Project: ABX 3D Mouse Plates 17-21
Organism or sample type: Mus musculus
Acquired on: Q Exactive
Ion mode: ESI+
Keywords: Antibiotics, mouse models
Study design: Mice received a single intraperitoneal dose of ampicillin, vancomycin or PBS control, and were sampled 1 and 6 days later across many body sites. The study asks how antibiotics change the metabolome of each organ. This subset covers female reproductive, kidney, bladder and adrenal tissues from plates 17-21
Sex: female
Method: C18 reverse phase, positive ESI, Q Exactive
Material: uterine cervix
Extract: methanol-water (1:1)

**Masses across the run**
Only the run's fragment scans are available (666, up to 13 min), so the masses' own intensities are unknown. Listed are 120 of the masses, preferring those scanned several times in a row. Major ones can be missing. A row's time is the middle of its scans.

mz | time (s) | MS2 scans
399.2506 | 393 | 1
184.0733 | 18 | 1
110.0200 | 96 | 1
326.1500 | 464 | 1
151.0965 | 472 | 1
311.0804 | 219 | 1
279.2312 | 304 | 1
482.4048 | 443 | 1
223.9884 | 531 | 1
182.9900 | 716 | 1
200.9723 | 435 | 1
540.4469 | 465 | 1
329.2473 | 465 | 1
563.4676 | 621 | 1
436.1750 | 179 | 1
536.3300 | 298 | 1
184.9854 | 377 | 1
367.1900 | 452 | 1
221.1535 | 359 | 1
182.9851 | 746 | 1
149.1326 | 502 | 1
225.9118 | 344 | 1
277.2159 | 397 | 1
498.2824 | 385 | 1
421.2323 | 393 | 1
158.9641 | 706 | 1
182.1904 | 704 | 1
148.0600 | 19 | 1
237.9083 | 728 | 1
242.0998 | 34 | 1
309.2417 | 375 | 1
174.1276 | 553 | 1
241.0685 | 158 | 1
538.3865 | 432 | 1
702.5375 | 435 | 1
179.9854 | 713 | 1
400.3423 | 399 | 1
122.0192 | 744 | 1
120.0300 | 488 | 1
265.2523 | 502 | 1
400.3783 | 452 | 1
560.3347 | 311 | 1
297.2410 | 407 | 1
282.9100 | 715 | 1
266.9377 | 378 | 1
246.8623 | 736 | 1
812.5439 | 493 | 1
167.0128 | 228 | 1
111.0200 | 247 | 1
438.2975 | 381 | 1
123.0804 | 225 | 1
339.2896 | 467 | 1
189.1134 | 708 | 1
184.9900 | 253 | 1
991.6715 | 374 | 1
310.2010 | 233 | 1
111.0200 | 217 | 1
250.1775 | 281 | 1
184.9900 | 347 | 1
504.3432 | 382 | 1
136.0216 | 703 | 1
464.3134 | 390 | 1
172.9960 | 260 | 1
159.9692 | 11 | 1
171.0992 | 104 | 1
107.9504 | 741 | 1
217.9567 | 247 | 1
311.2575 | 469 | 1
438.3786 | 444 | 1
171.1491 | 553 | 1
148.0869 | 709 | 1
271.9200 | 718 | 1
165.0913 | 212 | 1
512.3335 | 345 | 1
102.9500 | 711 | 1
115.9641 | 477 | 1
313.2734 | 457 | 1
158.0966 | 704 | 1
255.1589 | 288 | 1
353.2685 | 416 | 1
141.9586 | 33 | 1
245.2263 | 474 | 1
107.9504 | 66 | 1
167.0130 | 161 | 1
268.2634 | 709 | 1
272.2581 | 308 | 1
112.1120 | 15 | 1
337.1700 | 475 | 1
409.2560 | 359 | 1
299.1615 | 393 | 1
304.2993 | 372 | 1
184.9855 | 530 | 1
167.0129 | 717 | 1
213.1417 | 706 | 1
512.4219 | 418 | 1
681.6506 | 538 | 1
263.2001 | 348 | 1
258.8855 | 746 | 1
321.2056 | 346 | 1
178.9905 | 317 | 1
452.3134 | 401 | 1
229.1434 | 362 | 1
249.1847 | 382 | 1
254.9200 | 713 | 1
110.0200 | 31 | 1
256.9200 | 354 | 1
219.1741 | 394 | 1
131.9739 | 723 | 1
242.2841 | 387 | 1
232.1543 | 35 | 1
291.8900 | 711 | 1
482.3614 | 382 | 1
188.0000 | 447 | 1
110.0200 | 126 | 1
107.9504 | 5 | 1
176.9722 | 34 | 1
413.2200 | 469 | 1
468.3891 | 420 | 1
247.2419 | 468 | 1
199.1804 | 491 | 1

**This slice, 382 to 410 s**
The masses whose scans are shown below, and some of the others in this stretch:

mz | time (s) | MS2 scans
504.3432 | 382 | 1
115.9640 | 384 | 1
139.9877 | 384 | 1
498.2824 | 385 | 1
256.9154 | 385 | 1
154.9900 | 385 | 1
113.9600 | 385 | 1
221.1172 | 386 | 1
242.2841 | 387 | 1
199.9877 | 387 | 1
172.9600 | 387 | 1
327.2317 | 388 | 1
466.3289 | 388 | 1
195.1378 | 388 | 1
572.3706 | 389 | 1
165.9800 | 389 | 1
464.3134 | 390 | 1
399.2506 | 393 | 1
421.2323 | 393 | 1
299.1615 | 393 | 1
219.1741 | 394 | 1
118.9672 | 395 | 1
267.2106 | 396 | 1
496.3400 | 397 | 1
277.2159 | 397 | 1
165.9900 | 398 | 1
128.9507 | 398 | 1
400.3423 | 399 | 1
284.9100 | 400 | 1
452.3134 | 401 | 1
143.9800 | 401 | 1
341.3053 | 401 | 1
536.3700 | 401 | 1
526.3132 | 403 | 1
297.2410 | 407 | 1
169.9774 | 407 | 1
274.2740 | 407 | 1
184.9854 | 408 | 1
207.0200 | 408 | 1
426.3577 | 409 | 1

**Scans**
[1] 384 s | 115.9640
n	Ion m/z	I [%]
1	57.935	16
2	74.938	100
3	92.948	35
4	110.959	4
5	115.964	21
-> Reads as inorganic or metal-containing ion.

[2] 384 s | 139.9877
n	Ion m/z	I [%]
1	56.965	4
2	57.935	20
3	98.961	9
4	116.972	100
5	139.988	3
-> Reads as inorganic or metal-containing ion. This scan alone may not settle the call.

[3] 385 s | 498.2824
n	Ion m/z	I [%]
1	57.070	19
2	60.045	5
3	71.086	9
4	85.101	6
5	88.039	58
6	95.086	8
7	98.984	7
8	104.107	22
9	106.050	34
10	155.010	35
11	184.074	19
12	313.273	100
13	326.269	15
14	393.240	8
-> A weak lead: LPS 16:0, C22H44NO9P, [M+H]+.
Peak formulas, by exact mass: 57.070 = C4H9+ | 60.045 = C2H6NO+ | 71.086 = C5H11+ | 85.101 = C6H13+ | 88.039 = C3H6NO2+ | 95.086 = C7H11+ | 98.984 = H4O4P+ | 104.107 = C5H14NO+ | 106.050 = C3H8NO3+ | 155.010 = C3H8O5P+ | 184.074 = C5H15NO4P+ | 313.273 = C19H37O3+ (loss of C3H8NO6P) | 326.269 = C19H36NO3+ (loss of C3H9O6P) | 393.240 = C19H38O6P+ (loss of C3H7NO3)

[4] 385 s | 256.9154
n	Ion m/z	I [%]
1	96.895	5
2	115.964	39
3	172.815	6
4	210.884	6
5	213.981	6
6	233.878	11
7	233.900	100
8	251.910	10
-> Reads as inorganic or metal-containing ion.

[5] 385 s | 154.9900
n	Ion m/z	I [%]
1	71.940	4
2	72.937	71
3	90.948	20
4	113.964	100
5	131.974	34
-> Reads as inorganic or metal-containing ion.

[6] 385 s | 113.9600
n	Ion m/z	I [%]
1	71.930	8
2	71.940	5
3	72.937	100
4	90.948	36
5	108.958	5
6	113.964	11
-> Reads as inorganic or metal-containing ion.

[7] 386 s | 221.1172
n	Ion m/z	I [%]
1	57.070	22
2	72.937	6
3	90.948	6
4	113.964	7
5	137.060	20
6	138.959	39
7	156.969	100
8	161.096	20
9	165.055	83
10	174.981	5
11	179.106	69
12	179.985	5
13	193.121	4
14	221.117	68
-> Composition C13H17O3+; not identified further.
Structure candidates for C13H16O3 [M+H]+, most likely first: 1-(5-Acetyl-2-hydroxyphenyl)-3-methylbutan-1-one, CC(=O)c1ccc(O)c(C(=O)CC(C)C)c1 12% | something else 88%
Peak formulas, by exact mass: 57.070 = C4H9+ (loss of C9H8O3) | 137.060 = C8H9O2+ (loss of C5H8O) | 161.096 = C11H13O+ (loss of C2H4O2) | 165.055 = C9H9O3+ (loss of C4H8) | 179.106 = C11H15O2+ (loss of C2H2O) | 193.121 = C12H17O2+ (loss of CO) | 221.117 = C13H17O3+ (precursor)

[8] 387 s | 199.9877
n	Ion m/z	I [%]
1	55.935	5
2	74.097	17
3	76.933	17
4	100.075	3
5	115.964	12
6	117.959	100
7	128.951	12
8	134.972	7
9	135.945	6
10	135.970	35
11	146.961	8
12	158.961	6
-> Reads as inorganic or metal-containing ion.

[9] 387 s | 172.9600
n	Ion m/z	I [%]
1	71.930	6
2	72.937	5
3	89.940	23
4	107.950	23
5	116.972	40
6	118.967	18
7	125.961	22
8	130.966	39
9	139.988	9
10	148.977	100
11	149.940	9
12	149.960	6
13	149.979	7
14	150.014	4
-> Reads as inorganic or metal-containing ion.

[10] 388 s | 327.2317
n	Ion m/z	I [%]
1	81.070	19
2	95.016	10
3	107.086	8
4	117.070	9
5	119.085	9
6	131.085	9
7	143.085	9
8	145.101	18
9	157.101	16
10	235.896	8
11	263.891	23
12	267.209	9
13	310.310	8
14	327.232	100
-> Composition C22H31O2+; not identified further.
Structure candidates, most likely first: C#CC1(OC(C)=O)CCC2C3CCC4=CCCCC4C3CCC21C as [M+H]+ 10% | Ambiguanol, CC(=O)C12OC1(C)CC1C3CC=C4CC(O)CCC4(C)C3CCC12C as [M+H-H2O]+ 6% | CC12CCC(O)C=C1CCC1C2CCC2(C)C1CCC21CCC(=O)O1 as [M+H-H2O]+ 5% | CC(=O)C1(O)CCC2C3C=C(C)C4=CC=CCC4(C)C3CCC21C as [M+H]+ 5% | CC(=O)OC1CCC2(C)C(=CCC3C2CCC24CC=C2CCC34)C1 as [M+H]+ 4% | something else 70%
Peak formulas, by exact mass: 81.070 = C6H9+ | 107.086 = C8H11+ | 117.070 = C9H9+ | 119.085 = C9H11+ | 131.085 = C10H11+ (loss of C12H20O2) | 143.085 = C11H11+ (loss of C11H20O2) | 145.101 = C11H13+ (loss of C11H18O2) | 157.101 = C12H13+ (loss of C10H18O2) | 327.232 = C22H31O2+ (precursor)

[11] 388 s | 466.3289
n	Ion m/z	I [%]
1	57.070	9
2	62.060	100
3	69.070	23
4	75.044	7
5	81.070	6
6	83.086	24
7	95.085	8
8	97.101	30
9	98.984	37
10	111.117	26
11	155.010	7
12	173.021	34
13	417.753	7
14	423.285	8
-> C23H49NO6P+; most likely C23H48NO6P as [M+H]+. No structure assigned. Class: Glycerophospholipids.
Peak formulas, by exact mass: 57.070 = C4H9+ | 62.060 = C2H8NO+ | 69.070 = C5H9+ | 75.044 = C3H7O2+ | 81.070 = C6H9+ | 83.086 = C6H11+ | 95.085 = C7H11+ | 97.101 = C7H13+ | 98.984 = H4O4P+ | 111.117 = C8H15+ | 155.010 = C3H8O5P+ | 173.021 = C3H10O6P+ | 423.285 = C21H44O6P+ (loss of C2H5N)

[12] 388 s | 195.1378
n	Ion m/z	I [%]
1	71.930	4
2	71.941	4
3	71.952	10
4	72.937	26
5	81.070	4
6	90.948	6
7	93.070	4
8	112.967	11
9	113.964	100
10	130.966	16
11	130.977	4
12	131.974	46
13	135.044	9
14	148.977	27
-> C12H19O2+; most likely C12H18O2 as [M+H]+. No structure assigned. Much of the strong signal is not assigned to this ion.

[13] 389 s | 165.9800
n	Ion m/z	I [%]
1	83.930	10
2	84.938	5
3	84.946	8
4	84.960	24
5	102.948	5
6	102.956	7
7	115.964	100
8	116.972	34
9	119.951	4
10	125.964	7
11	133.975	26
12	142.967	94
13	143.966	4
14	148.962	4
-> Reads as inorganic or metal-containing ion.

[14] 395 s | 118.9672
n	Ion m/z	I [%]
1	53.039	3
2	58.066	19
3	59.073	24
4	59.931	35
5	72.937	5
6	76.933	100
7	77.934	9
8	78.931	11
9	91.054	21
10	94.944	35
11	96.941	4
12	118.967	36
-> Reads as inorganic or metal-containing ion.

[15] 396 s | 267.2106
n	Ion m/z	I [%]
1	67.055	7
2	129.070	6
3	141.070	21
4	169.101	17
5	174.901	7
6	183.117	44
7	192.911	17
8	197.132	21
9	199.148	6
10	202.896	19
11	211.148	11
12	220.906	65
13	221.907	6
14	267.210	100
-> Ion formula probably C20H27+.
Peak formulas, by exact mass: 67.055 = C5H7+ | 129.070 = C10H9+ (loss of C10H18) | 141.070 = C11H9+ (loss of C9H18) | 169.101 = C13H13+ (loss of C7H14) | 183.117 = C14H15+ (loss of C6H12) | 197.132 = C15H17+ (loss of C5H10) | 199.148 = C15H19+ (loss of C5H8) | 211.148 = C16H19+ (loss of C4H8) | 267.210 = C20H27+ (precursor)

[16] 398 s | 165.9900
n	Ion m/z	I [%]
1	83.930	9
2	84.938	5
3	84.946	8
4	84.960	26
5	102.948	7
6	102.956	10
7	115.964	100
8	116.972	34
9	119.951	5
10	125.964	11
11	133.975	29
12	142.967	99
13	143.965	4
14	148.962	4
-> Reads as inorganic or metal-containing ion.

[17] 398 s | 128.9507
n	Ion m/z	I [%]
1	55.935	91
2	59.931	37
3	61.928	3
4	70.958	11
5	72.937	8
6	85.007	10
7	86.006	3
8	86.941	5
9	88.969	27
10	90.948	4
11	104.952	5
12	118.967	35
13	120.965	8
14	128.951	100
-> Reads as inorganic or metal-containing ion.

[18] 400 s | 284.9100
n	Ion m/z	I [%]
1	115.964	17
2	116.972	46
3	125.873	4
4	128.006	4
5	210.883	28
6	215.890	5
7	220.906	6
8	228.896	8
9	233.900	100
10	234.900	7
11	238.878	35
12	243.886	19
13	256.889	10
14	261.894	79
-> Reads as inorganic or metal-containing ion.

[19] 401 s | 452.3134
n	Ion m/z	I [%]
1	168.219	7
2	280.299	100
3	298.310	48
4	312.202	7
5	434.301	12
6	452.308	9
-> A weak lead: LPE O-17:1, C22H46NO6P, [M+H]+. This scan alone may not settle the call.
Peak formulas, by exact mass: 280.299 = C19H38N+ (loss of C3H9O6P) | 298.310 = C19H40NO+ (loss of C3H7O5P) | 452.308 = C22H47NO6P+ (precursor)

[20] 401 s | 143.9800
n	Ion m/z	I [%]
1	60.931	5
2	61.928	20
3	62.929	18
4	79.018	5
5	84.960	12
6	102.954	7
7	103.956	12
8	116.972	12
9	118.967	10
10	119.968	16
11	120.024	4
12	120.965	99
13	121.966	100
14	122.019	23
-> Reads as inorganic or metal-containing ion.

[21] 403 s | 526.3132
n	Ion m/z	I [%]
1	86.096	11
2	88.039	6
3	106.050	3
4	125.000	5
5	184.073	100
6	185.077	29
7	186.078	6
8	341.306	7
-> A weak lead: LPS 18:0, C24H48NO9P, [M+H]+.
Peak formulas, by exact mass: 86.096 = C5H12N+ | 88.039 = C3H6NO2+ | 125.000 = C2H6O4P+ | 184.073 = C5H15NO4P+ | 341.306 = C21H41O3+ (loss of C3H8NO6P)

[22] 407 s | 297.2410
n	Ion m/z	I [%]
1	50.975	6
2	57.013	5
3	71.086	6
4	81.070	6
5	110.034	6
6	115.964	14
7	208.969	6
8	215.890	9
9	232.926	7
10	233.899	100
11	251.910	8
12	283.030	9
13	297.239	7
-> Reads as inorganic or metal-containing ion.

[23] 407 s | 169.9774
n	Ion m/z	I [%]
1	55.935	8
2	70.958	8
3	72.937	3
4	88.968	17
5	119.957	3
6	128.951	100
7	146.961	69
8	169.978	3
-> Reads as inorganic or metal-containing ion.

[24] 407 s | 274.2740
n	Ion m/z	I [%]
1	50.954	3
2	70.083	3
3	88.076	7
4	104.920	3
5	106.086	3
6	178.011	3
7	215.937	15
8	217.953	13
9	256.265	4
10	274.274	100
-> Composition C16H36NO2+; not identified further.

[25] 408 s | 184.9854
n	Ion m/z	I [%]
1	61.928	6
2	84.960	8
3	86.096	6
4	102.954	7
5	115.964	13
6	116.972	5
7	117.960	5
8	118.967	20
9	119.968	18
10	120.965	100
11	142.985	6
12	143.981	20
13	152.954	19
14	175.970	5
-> Reads as inorganic or metal-containing ion.

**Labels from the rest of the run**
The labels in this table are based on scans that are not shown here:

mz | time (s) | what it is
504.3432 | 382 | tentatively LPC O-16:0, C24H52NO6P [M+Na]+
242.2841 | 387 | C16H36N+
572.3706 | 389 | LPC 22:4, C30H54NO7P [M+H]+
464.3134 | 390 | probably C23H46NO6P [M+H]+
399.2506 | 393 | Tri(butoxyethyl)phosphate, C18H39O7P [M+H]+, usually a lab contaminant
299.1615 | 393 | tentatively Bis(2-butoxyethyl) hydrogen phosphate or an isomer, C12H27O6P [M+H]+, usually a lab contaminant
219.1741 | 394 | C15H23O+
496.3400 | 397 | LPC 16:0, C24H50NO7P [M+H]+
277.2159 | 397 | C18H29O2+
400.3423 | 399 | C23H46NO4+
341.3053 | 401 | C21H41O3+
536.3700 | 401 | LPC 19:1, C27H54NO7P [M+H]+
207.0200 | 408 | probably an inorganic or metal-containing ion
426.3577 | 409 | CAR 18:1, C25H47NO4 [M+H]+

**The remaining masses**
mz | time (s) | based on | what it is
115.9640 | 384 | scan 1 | probably an inorganic or metal-containing ion
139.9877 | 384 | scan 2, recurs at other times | probably an inorganic or metal-containing ion (perhaps background, or a peak's tail)
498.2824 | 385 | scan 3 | tentatively LPS 16:0, C22H44NO9P [M+H]+
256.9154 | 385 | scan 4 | probably an inorganic or metal-containing ion
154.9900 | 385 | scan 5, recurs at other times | probably an inorganic or metal-containing ion (perhaps background, or a peak's tail)
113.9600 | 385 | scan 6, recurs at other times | probably an inorganic or metal-containing ion (perhaps background, or a peak's tail)
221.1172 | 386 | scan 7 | C13H17O3+
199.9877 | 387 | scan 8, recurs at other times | probably an inorganic or metal-containing ion (perhaps background, or a peak's tail)
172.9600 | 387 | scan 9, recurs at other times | probably an inorganic or metal-containing ion (perhaps background, or a peak's tail)
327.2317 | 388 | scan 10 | C22H31O2+
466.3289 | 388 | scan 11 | probably C23H48NO6P [M+H]+
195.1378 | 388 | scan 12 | probably C12H18O2 [M+H]+ (the spectrum may be mixed)
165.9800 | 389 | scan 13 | probably an inorganic or metal-containing ion
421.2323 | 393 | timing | probably [M+Na]+ of the molecule that gives 399.2506 (Tri(butoxyethyl)phosphate), usually a lab contaminant
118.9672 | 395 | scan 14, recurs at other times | probably an inorganic or metal-containing ion (perhaps background, or a peak's tail)
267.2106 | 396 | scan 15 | tentatively C20H27+
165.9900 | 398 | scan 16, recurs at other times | probably an inorganic or metal-containing ion (perhaps background, or a peak's tail)
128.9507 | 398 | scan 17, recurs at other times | probably an inorganic or metal-containing ion (perhaps background, or a peak's tail)
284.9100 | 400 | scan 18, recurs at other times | probably an inorganic or metal-containing ion (perhaps background, or a peak's tail)
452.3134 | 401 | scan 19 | tentatively LPE O-17:1, C22H46NO6P [M+H]+
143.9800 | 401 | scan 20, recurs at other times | probably an inorganic or metal-containing ion (perhaps background, or a peak's tail)
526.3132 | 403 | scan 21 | tentatively LPS 18:0, C24H48NO9P [M+H]+
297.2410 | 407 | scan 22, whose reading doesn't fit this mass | unassigned
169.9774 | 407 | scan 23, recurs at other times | probably an inorganic or metal-containing ion (perhaps background, or a peak's tail)
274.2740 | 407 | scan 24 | probably C16H36NO2+
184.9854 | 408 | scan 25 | probably an inorganic or metal-containing ion

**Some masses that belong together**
- At 393 s, 2 masses probably come from one molecule, Tri(butoxyethyl)phosphate (C18H39O7P), usually a lab contaminant: 399.2506 [M+H]+ and 421.2323 [M+Na]+.